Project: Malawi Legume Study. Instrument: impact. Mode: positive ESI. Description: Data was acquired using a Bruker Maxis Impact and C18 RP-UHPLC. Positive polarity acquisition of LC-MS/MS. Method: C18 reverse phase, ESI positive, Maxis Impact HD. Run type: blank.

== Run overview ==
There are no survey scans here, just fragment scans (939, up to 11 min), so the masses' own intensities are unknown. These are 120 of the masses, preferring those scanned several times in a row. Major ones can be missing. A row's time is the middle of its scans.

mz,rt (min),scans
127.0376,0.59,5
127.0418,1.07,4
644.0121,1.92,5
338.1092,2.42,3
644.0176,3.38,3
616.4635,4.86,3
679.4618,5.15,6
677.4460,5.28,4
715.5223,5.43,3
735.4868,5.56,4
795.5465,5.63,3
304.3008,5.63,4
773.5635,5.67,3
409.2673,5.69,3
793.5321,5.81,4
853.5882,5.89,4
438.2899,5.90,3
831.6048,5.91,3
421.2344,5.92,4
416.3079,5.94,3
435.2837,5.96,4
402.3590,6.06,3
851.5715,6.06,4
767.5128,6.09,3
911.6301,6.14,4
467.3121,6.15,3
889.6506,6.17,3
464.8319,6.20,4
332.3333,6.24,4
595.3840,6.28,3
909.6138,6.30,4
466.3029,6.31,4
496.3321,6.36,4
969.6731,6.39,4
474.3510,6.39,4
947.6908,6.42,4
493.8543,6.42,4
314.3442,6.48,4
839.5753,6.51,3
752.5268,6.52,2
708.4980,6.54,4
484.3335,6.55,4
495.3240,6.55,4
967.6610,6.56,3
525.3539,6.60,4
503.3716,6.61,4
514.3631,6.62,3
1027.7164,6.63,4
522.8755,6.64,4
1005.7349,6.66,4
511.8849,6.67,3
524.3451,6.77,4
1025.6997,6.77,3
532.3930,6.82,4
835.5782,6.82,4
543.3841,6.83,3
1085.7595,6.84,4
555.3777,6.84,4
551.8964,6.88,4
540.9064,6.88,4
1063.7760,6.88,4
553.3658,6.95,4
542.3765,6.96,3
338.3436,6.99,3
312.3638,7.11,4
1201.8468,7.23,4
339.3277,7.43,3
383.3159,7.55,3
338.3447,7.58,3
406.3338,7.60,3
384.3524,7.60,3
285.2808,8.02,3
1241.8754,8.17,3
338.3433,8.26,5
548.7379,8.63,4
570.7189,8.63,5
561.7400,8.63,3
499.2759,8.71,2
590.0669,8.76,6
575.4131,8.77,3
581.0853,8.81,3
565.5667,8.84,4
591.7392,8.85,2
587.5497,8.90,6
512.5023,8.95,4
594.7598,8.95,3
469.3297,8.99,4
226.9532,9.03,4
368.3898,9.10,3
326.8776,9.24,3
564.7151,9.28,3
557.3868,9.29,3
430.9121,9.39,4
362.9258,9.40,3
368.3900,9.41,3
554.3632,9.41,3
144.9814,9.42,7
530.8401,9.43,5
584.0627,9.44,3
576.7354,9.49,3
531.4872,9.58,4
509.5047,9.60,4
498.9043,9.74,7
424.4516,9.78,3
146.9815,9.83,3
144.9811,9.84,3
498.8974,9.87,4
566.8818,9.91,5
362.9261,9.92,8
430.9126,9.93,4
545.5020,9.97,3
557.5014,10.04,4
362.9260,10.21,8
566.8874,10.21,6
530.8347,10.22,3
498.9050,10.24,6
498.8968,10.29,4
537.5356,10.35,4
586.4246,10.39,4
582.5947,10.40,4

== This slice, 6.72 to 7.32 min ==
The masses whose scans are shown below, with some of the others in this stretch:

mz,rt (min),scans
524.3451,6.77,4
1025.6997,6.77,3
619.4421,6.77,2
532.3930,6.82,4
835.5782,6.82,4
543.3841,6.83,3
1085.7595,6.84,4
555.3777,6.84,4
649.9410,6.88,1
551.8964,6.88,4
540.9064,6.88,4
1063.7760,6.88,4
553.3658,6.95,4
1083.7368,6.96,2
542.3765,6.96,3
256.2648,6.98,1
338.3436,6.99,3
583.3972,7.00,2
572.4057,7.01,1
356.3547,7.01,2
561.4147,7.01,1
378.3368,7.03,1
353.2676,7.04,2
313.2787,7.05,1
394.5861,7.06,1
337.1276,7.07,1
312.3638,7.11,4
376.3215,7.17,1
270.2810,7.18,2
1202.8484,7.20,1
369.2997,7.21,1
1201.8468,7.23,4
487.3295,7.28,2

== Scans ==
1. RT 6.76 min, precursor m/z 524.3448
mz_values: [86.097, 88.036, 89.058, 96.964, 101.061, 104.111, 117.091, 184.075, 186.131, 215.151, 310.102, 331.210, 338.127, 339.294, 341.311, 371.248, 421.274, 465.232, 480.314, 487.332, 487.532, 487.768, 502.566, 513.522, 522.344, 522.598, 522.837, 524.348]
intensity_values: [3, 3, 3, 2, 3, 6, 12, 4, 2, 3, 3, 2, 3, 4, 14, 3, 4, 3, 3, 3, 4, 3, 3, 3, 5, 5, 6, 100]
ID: Fragments with one fitting formula: 101.061 C5H9O2+, 86.097 C5H12N+. No formula scored well. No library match.

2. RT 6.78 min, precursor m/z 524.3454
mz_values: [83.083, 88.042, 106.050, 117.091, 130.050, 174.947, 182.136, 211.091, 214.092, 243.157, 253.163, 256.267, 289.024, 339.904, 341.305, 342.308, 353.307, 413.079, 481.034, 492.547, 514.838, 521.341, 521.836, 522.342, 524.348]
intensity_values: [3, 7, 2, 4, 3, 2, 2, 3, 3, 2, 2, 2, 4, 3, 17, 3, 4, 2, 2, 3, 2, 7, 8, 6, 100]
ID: Fragments with one fitting formula: 130.050 C5H8NO3+, 106.050 C3H8NO3+. No formula scored well. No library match.

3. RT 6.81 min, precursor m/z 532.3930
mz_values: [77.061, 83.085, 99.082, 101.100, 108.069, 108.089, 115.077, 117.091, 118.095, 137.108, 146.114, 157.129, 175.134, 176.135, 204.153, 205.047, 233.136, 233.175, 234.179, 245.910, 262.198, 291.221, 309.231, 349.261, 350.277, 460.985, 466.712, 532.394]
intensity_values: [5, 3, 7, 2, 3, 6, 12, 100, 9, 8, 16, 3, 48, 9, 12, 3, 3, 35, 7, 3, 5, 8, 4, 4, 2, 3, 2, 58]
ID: Fragments with one fitting formula: 137.108 C8H13N2+, 99.082 C6H11O+. No formula scored well. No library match.

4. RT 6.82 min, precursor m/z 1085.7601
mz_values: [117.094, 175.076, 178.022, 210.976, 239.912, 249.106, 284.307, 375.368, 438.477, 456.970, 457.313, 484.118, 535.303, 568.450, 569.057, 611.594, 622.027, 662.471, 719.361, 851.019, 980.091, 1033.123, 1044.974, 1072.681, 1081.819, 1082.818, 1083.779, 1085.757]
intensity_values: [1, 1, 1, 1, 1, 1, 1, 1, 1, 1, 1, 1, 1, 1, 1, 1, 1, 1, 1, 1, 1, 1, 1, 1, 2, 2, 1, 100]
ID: Ion formula probably C54H110NaO19+. This ion alone may not settle the call.

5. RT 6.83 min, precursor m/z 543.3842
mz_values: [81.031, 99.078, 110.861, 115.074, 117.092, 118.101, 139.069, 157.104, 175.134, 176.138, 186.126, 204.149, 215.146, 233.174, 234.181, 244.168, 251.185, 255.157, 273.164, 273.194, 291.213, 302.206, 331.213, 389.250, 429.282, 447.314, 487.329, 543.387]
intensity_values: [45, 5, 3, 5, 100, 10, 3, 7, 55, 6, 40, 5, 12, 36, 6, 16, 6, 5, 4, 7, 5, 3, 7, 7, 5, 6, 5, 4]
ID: Fragments with one fitting formula: 117.092 C6H13O2+. Tentative formulas, best first: C29H55N2O5S+ 0.09. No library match.

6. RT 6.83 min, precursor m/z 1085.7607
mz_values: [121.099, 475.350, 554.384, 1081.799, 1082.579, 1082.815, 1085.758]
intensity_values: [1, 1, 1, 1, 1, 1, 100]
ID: Ion formula probably C54H110NaO19+. This ion alone may not settle the call.

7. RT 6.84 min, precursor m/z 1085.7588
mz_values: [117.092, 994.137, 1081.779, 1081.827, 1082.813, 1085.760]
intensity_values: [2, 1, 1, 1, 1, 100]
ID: Ion formula C54H110NaO19+; adduct and structure open. This ion alone may not settle the call.

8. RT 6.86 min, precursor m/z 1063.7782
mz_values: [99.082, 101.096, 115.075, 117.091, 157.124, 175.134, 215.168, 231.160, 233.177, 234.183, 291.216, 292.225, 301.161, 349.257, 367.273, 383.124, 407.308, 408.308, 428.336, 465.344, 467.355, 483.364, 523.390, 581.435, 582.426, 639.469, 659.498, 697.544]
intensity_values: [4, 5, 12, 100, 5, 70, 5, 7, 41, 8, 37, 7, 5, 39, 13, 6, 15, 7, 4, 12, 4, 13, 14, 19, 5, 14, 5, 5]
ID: Likely formula C54H110O19 ([M+H]+, ion C54H111O19+). Likely class: Organooxygen compounds.
Candidates for C54H110O19 [M+H]+, with the chance of each: CC(O)COC(C)COC(C)COC(C)COC(C)COC(C)COC(C)COC(C)COC(C)COC(C)COC(C)COC(C)COC(C)COC(C)COC(C)COC(C)COC(C)COC(C)CO, p=0.24; none of these, p=0.76
Peaks: 99.082 C6H11O+; 101.096 C6H13O+; 115.075 C6H11O2+; 117.091 C6H13O2+; 175.134 C9H19O3+; 231.160 C12H23O4+; 233.177 C12H25O4+; 291.216 C15H31O5+; 301.161 C22H21O+; 349.257 C18H37O6+; 465.344 C24H49O8+; 483.364 C35H47O+; 639.469 C33H67O11+; 697.544 C37H77O11+

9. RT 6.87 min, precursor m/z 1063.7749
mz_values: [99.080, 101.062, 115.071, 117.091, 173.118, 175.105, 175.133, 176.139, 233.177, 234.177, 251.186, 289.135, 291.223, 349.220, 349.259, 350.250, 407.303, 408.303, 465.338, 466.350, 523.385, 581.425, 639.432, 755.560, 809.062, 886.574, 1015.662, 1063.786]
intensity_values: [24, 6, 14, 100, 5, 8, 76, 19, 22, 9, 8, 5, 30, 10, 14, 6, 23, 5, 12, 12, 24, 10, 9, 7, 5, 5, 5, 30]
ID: Likely formula C54H110O19 ([M+H]+, ion C54H111O19+). Likely class: Organooxygen compounds.
Candidates for C54H110O19 [M+H]+, with the chance of each: CC(O)COC(C)COC(C)COC(C)COC(C)COC(C)COC(C)COC(C)COC(C)COC(C)COC(C)COC(C)COC(C)COC(C)COC(C)COC(C)COC(C)COC(C)CO, p=0.24; none of these, p=0.76
Peaks: 99.080 C6H11O+; 117.091 C6H13O2+; 173.118 C9H17O3+; 175.133 C9H19O3+; 251.186 C12H27O5+; 349.220 C17H33O7+; 349.259 C18H37O6+; 407.303 C21H43O7+; 465.338 C31H45O3+

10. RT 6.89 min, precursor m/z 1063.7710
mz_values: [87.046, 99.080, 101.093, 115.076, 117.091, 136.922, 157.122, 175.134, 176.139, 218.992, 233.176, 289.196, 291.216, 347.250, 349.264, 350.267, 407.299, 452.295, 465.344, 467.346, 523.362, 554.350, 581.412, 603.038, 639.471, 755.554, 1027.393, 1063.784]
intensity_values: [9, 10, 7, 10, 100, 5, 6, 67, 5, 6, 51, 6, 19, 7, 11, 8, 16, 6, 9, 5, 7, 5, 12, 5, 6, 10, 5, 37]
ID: Likely formula C54H110O19 ([M+H]+, ion C54H111O19+). Likely class: Organooxygen compounds.
Candidates for C54H110O19 [M+H]+, with the chance of each: CC(O)COC(C)COC(C)COC(C)COC(C)COC(C)COC(C)COC(C)COC(C)COC(C)COC(C)COC(C)COC(C)COC(C)COC(C)COC(C)COC(C)COC(C)CO, p=0.23; none of these, p=0.77
Peaks: 99.080 C6H11O+; 115.076 C6H11O2+; 117.091 C6H13O2+; 157.122 C9H17O2+; 175.134 C9H19O3+; 233.176 C12H25O4+; 289.196 C22H25+; 291.216 C15H31O5+; 407.299 C21H43O7+; 465.344 C24H49O8+; 639.471 C33H67O11+; 755.554 C39H79O13+; 1063.784 precursor

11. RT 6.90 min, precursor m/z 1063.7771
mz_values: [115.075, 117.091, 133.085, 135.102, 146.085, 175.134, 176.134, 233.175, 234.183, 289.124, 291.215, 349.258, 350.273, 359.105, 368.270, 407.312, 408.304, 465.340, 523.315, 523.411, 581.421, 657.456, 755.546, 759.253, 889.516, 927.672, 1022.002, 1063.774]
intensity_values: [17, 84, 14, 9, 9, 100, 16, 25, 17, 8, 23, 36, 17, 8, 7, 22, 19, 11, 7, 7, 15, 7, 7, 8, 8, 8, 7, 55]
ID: Likely formula C54H110O19 ([M+H]+, ion C54H111O19+). Likely class: Organooxygen compounds. A better scan would help confirm this.
Candidates for C54H110O19 [M+H]+, with the chance of each: CC(O)COC(C)COC(C)COC(C)COC(C)COC(C)COC(C)COC(C)COC(C)COC(C)COC(C)COC(C)COC(C)COC(C)COC(C)COC(C)COC(C)COC(C)CO, p=0.19; none of these, p=0.81
Peaks: 115.075 C6H11O2+; 117.091 C6H13O2+; 133.085 C6H13O3+; 135.102 C6H15O3+; 175.134 C9H19O3+; 233.175 C12H25O4+; 289.124 C20H17O2+; 291.215 C15H31O5+; 349.258 C18H37O6+; 755.546 C39H79O13+; 1063.774 precursor

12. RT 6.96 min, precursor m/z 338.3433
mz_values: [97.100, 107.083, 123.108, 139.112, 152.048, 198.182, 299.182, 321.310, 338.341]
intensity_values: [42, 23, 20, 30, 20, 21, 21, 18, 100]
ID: Ion formula probably C22H44NO+.

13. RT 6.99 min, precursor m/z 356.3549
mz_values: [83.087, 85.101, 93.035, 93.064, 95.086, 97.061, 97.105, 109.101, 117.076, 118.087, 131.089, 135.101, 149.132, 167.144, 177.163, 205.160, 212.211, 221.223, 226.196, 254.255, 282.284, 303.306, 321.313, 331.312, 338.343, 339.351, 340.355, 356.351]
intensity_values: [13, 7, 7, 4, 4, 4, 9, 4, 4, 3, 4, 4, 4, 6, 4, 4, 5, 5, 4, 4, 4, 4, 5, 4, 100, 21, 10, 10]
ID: Ion formula probably C22H46NO2+.
Peaks: 85.101 C6H13+; 95.086 C7H11+; 149.132 C11H17+; 167.144 C11H19O+; 177.163 C13H21+; 321.313 C22H41O+; 338.343 C22H44NO+; 356.351 precursor

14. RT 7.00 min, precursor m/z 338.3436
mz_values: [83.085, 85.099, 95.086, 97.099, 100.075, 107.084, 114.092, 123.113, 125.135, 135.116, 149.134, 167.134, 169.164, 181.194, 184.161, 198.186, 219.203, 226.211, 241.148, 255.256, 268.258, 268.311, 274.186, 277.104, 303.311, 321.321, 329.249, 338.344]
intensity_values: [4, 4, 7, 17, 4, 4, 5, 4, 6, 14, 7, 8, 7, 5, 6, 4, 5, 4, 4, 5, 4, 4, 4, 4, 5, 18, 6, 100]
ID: Ion formula probably C22H44NO+.

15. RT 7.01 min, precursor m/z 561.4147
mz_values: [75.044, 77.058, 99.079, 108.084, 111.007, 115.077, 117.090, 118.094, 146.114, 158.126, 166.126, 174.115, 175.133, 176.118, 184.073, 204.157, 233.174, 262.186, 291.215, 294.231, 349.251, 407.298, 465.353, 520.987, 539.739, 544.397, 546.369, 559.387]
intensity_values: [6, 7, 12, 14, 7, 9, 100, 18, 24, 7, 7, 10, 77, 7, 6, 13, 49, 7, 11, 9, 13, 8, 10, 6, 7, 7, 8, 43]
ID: Ion formula probably C34H57O6+.
Peaks: 75.044 C3H7O2+; 111.007 C5H3O3+; 117.090 C6H13O2+; 175.133 C9H19O3+; 233.174 C12H25O4+; 291.215 C15H31O5+

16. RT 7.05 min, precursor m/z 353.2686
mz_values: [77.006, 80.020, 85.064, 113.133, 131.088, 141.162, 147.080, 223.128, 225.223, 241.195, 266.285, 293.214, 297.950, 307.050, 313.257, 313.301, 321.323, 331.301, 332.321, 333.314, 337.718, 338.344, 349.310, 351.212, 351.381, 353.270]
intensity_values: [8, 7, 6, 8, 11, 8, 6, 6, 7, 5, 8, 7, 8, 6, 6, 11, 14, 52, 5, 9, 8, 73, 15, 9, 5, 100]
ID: Ion formula probably C21H37O4+. A better scan would help confirm this. Some main peaks are unassigned, so the spectrum may be mixed.

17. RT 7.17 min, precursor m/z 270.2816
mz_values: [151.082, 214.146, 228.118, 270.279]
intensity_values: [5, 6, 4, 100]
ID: Ion formula probably C17H36NO+. A better scan would help confirm this.

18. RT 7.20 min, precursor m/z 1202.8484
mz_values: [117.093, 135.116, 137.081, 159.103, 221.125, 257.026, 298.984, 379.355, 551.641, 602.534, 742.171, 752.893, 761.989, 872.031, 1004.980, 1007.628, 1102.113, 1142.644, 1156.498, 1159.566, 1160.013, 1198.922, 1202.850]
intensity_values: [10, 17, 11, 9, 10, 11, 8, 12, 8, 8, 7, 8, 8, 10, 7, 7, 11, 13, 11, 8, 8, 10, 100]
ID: Ion formula probably C62H112N11O12+.

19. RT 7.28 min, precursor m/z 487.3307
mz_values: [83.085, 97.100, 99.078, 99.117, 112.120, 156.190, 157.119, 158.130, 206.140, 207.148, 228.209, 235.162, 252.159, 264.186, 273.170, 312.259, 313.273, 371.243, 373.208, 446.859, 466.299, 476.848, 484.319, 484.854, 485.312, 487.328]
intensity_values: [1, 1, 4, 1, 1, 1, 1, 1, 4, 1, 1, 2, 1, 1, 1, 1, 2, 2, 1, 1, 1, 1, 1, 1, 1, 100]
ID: Fragments with one fitting formula: 99.117 C7H15+, 97.100 C7H13+, 83.085 C6H11+. No formula scored well. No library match.

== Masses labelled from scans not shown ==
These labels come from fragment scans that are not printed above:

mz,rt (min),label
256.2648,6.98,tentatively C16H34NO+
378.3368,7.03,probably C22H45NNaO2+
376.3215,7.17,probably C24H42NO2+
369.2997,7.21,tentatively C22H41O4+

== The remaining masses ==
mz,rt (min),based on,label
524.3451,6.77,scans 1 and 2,unlabelled
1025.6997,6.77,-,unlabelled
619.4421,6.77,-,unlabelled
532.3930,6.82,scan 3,unlabelled
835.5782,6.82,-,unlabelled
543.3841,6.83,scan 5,unlabelled
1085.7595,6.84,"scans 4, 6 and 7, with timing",probably [M+Na]+ of the molecule that gives 1063.7760 (C54H110O19)
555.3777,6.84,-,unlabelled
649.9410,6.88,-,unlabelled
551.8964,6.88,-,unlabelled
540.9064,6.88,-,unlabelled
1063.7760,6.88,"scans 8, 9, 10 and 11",probably C54H110O19 [M+H]+
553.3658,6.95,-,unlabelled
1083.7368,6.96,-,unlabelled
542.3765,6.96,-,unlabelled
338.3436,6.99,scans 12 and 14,tentatively C22H44NO+
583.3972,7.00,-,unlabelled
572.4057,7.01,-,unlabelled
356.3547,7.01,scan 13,tentatively C22H46NO2+
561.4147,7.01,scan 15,tentatively C34H57O6+
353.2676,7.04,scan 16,tentatively C21H37O4+ (the spectrum may be mixed)
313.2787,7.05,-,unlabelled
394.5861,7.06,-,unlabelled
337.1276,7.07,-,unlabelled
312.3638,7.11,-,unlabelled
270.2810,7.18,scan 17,tentatively C17H36NO+
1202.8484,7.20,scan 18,tentatively C62H112N11O12+
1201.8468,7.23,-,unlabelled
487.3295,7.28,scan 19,unlabelled

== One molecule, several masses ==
- At 6.88 min, 2 masses probably come from one molecule, C54H110O19: 1063.7760 [M+H]+ and 1085.7595 [M+Na]+.